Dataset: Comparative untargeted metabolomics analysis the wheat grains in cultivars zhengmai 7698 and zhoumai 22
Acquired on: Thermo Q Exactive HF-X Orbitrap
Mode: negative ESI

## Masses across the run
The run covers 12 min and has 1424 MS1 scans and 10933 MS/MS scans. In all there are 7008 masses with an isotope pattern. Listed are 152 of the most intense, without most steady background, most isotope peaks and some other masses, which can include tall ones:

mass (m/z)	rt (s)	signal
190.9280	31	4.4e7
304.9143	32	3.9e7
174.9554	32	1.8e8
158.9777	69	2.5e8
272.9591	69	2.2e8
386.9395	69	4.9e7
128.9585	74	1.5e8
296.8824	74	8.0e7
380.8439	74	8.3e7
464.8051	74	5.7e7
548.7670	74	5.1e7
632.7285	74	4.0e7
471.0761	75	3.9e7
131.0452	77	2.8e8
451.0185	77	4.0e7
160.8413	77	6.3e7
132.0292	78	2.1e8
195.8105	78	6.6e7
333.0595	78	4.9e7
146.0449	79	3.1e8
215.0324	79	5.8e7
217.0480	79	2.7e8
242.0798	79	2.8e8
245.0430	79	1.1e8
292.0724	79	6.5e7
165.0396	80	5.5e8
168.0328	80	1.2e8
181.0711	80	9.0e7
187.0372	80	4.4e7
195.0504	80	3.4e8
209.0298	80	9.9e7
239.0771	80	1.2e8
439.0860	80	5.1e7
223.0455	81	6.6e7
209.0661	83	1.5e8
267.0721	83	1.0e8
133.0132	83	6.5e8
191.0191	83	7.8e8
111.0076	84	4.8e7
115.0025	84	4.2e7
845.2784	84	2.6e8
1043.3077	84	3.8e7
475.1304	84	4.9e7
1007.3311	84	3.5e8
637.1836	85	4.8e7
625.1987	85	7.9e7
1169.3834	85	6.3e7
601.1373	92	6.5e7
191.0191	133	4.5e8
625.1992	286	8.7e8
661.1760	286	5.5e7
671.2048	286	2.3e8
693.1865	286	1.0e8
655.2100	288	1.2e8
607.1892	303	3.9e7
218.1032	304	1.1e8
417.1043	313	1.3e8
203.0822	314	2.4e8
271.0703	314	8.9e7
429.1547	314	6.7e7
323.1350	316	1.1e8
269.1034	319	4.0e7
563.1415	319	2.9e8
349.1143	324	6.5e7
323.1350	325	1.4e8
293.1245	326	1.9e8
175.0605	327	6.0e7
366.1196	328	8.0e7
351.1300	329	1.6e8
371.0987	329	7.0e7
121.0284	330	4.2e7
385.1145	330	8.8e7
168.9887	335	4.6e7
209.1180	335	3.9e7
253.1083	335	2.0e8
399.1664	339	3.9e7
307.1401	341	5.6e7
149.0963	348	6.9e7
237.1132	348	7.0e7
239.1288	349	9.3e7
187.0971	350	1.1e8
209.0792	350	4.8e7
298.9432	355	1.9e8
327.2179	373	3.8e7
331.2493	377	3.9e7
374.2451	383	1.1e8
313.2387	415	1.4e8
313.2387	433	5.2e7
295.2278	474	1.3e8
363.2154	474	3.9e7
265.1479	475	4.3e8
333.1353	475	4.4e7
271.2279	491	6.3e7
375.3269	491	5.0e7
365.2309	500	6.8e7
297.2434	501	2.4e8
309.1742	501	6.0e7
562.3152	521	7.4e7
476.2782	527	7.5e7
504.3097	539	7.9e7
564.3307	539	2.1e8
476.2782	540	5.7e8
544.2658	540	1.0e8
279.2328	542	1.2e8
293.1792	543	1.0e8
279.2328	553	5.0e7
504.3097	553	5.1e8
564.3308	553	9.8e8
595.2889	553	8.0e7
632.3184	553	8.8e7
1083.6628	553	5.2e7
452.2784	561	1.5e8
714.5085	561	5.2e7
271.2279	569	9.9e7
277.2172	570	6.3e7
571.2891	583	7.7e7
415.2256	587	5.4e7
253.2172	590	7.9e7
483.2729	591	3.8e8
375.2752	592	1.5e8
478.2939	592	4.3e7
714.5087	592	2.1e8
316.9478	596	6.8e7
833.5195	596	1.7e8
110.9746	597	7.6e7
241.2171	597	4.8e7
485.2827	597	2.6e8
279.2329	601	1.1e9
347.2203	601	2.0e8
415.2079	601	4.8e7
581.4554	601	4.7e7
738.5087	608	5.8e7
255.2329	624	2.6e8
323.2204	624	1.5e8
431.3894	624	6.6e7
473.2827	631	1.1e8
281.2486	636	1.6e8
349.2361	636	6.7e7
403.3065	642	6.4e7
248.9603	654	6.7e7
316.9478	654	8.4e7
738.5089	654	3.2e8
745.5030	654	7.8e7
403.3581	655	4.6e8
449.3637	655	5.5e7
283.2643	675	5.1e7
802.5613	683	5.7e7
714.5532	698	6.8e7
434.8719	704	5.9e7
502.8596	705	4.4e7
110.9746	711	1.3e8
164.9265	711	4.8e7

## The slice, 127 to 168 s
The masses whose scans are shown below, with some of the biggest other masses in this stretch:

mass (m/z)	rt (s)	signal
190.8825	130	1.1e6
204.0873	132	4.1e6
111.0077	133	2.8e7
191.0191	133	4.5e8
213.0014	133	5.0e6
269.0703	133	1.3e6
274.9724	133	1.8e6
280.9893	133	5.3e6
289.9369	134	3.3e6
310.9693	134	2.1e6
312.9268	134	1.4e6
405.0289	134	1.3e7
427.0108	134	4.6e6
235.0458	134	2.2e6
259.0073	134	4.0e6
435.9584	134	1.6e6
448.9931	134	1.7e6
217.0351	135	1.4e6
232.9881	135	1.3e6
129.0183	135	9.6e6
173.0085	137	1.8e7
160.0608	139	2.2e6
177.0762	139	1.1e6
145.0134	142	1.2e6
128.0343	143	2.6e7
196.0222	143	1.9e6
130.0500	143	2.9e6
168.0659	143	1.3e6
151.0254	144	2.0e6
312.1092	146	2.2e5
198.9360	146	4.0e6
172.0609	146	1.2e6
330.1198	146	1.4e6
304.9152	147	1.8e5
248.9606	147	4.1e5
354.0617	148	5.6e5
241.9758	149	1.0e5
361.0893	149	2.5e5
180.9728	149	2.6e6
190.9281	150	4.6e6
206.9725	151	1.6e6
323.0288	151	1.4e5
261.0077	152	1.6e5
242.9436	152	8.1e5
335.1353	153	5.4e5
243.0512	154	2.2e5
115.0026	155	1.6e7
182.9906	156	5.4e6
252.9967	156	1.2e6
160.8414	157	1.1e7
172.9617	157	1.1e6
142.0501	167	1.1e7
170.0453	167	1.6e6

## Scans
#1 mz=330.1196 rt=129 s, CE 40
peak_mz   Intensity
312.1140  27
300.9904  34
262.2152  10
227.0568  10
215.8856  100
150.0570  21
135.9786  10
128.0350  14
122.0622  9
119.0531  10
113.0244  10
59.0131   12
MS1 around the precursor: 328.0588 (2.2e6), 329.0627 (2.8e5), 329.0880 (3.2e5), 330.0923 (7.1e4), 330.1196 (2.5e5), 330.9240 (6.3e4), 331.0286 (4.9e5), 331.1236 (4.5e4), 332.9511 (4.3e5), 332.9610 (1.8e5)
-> The ion is C14H20NO8-. This scan alone may not settle the call. Much of the strong signal is not assigned to this ion.

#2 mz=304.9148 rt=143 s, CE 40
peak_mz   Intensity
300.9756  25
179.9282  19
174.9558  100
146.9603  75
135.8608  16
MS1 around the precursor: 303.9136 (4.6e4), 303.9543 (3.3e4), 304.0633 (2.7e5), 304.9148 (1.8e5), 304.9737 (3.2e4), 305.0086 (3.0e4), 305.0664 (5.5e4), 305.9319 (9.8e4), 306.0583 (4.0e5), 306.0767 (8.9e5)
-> Reads as inorganic or metal-containing ion. Estimated probability 0.65.

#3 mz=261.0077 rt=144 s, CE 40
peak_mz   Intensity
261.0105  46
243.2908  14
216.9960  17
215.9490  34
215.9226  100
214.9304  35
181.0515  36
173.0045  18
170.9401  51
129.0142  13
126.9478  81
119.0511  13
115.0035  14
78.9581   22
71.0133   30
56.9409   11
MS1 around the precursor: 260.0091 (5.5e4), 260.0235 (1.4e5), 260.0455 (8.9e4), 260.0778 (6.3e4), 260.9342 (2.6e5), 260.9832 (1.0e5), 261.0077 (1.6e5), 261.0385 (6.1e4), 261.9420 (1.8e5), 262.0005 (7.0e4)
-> Reads as inorganic or metal-containing ion. Estimated probability 0.80. The spectrum may be mixed.

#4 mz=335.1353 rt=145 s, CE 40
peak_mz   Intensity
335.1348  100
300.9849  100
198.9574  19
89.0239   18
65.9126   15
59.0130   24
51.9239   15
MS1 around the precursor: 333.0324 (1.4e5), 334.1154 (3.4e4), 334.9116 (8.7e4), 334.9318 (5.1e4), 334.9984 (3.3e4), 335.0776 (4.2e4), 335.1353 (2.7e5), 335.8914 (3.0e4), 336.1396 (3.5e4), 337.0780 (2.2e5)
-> Not annotated.

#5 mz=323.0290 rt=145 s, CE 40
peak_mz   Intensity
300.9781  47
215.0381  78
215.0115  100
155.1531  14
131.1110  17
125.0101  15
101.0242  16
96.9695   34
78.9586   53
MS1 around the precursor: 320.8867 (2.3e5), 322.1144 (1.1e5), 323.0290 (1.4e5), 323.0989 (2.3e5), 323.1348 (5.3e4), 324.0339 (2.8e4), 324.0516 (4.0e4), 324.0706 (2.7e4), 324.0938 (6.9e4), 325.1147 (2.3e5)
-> Ion formula probably C9H12N2O9P-. This scan alone may not settle the call. The spectrum may be mixed.

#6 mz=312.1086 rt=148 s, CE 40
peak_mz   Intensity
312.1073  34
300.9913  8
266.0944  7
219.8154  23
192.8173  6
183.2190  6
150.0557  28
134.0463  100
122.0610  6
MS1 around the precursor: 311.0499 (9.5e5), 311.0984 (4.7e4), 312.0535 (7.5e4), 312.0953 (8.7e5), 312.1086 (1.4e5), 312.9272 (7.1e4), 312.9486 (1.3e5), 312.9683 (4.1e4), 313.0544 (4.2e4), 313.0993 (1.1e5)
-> The ion is C14H18NO7-. This ion alone may not settle the call. The spectrum may be mixed.

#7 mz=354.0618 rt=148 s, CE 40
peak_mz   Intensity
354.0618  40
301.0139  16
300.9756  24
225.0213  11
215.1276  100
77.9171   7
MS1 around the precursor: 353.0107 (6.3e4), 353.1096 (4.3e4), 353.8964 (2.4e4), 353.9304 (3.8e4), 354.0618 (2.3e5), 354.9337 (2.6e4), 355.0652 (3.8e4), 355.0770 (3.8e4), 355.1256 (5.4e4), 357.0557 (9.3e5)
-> Ion formula probably C10H16N3O9S-. This scan alone may not settle the call. Much of the strong signal is not assigned to this ion.

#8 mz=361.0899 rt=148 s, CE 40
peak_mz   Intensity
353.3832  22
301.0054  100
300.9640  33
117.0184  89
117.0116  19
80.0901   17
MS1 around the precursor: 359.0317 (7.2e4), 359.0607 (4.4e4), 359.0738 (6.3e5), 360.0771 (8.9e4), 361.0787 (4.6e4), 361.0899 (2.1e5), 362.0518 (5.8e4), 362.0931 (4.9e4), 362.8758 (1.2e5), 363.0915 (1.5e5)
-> Ion formula probably C12H22ClO10-. This ion alone may not settle the call. Much of the strong signal is not assigned to this ion.

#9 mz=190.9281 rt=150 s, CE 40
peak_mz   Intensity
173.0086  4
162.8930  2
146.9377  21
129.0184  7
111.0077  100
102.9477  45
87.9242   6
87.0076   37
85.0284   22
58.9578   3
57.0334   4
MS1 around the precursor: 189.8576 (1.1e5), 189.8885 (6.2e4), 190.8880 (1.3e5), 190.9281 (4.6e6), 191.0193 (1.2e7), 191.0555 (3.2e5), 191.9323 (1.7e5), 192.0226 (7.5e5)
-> Reads as inorganic or metal-containing ion. Estimated probability 0.80. The spectrum may be mixed.

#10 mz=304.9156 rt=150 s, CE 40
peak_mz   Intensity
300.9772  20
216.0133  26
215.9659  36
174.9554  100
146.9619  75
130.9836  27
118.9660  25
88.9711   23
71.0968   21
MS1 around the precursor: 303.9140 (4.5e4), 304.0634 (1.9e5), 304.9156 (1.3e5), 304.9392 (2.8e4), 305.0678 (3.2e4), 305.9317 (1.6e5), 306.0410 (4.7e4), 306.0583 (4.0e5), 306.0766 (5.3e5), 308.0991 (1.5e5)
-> Reads as inorganic or metal-containing ion. Estimated probability 0.80.

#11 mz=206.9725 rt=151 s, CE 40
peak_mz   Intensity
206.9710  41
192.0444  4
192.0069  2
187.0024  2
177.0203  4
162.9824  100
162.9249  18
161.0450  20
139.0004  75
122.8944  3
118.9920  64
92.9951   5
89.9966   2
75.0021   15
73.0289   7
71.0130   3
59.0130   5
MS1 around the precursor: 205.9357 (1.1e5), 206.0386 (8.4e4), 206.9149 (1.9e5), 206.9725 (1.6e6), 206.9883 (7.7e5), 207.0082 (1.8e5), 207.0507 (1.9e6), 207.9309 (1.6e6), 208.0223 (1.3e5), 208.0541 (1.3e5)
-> Losses from the precursor: CO2 to 162.9824. The spectrum may be mixed.

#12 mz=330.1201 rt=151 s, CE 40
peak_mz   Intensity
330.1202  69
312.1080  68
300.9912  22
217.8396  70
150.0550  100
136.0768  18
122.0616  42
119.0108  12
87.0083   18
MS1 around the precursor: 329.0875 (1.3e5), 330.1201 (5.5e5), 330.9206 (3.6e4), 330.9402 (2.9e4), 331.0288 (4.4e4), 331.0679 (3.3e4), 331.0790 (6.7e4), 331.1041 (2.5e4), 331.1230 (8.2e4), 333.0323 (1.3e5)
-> Losses from the precursor: H2O to 312.1080, C6H12O6 to 150.0550.

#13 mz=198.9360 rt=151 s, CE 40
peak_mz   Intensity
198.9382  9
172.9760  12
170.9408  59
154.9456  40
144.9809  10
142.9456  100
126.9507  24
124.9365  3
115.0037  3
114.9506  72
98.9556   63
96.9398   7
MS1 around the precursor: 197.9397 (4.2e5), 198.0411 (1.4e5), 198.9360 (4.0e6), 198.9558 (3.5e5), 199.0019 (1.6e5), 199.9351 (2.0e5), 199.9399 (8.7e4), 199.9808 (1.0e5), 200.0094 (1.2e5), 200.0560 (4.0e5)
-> Reads as inorganic or metal-containing ion. Estimated probability 0.80.

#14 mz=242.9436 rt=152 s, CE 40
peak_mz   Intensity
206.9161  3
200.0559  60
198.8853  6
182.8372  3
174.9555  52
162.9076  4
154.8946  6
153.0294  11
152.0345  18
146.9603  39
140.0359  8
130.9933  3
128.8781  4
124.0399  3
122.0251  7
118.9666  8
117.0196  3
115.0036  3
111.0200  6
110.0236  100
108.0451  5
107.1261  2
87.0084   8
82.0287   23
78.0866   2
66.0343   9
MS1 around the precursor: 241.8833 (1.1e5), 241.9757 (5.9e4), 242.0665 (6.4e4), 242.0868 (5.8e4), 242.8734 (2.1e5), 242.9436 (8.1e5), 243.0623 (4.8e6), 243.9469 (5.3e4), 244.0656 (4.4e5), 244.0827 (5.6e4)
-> Not annotated. The spectrum may be mixed.

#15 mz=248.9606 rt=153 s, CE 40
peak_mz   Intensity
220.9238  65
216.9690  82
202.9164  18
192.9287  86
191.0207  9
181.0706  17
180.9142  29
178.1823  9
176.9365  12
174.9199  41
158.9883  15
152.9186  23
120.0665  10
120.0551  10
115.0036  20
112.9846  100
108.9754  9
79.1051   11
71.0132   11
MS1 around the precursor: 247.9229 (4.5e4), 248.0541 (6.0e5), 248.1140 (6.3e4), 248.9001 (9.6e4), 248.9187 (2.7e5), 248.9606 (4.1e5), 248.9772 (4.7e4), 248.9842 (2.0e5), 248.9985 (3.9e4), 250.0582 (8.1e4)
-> Reads as inorganic or metal-containing ion. Estimated probability 0.80. The spectrum may be mixed.

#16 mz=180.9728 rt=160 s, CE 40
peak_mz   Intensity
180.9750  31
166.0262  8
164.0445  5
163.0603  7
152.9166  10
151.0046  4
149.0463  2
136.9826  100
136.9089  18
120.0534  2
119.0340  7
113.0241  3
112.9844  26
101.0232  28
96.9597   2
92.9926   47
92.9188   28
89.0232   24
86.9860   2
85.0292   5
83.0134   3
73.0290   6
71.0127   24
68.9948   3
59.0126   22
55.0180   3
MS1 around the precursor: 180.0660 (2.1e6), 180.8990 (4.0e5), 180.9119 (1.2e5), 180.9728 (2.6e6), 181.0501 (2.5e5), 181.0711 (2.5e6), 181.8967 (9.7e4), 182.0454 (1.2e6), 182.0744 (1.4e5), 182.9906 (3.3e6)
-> Reads as inorganic or metal-containing ion. Estimated probability 0.80. The spectrum may be mixed.

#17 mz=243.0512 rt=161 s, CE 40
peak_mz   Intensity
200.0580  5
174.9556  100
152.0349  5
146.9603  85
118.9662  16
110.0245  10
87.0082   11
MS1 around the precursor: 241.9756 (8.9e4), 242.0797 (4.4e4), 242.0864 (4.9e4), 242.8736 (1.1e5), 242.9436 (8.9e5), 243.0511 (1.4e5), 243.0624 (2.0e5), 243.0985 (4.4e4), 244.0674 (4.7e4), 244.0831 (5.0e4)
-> Reads as inorganic or metal-containing ion. Estimated probability 0.80. The spectrum may be mixed.

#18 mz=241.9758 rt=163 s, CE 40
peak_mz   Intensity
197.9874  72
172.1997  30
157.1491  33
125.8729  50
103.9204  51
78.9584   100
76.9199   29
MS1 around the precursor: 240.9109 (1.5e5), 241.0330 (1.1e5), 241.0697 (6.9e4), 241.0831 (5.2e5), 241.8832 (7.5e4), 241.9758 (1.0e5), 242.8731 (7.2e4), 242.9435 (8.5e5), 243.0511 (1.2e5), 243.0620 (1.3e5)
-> Reads as inorganic or metal-containing ion. Estimated probability 0.65. The spectrum may be mixed.

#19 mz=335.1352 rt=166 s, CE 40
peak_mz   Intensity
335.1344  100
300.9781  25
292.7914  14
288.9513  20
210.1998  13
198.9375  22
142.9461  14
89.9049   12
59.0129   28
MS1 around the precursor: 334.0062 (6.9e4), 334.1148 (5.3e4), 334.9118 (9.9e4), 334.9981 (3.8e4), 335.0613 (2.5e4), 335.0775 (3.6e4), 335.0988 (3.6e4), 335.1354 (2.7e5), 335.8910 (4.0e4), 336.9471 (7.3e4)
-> The ion is C14H23O9-. This scan alone may not settle the call.

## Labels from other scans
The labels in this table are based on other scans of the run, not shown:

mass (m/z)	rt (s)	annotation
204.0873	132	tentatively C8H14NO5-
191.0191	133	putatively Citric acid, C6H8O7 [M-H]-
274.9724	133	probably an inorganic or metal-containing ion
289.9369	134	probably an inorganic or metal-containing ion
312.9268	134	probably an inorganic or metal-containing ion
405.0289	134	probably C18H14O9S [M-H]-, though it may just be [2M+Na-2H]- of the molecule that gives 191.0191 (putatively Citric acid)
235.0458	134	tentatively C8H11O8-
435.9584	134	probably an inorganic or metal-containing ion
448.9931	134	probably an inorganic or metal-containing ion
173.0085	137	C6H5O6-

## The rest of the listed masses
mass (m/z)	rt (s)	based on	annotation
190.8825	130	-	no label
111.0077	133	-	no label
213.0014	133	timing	probably [M+Na-2H]- of the molecule that gives 191.0191 (putatively Citric acid)
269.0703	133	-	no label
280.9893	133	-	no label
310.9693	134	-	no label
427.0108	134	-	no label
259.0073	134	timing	probably [M-H+HCOONa]- of the molecule that gives 191.0191 (putatively Citric acid)
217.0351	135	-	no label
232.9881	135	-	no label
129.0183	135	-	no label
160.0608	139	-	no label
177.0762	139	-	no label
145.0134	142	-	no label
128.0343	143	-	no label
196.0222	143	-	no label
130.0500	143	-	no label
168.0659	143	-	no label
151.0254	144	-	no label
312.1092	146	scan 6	probably C14H18NO7- (the spectrum may be mixed)
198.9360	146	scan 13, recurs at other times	probably an inorganic or metal-containing ion (perhaps background, or a peak's tail)
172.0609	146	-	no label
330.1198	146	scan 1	probably C14H20NO8- (the spectrum may be mixed)
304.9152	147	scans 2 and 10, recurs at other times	probably an inorganic or metal-containing ion (perhaps background, or a peak's tail)
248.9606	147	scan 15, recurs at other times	probably an inorganic or metal-containing ion (perhaps background, or a peak's tail)
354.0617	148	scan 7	tentatively C10H16N3O9S- (the spectrum may be mixed)
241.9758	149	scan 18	probably an inorganic or metal-containing ion
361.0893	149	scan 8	tentatively C12H22ClO10- (the spectrum may be mixed)
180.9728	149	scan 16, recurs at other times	probably an inorganic or metal-containing ion (perhaps background, or a peak's tail)
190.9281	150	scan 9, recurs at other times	probably an inorganic or metal-containing ion (perhaps background, or a peak's tail)
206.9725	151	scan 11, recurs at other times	no label (perhaps background, or a peak's tail)
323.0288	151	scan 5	tentatively C9H12N2O9P- (the spectrum may be mixed)
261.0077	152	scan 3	probably an inorganic or metal-containing ion
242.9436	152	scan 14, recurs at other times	no label (perhaps background, or a peak's tail)
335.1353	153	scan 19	probably C14H23O9-
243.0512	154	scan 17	probably an inorganic or metal-containing ion
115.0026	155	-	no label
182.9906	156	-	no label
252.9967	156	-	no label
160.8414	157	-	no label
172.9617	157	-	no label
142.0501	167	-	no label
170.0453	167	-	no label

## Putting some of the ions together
- At 133 s, 3 masses probably come from one molecule, putatively Citric acid (C6H8O7): 191.0191 [M-H]-, 213.0014 [M+Na-2H]- and 259.0073 [M-H+HCOONa]-.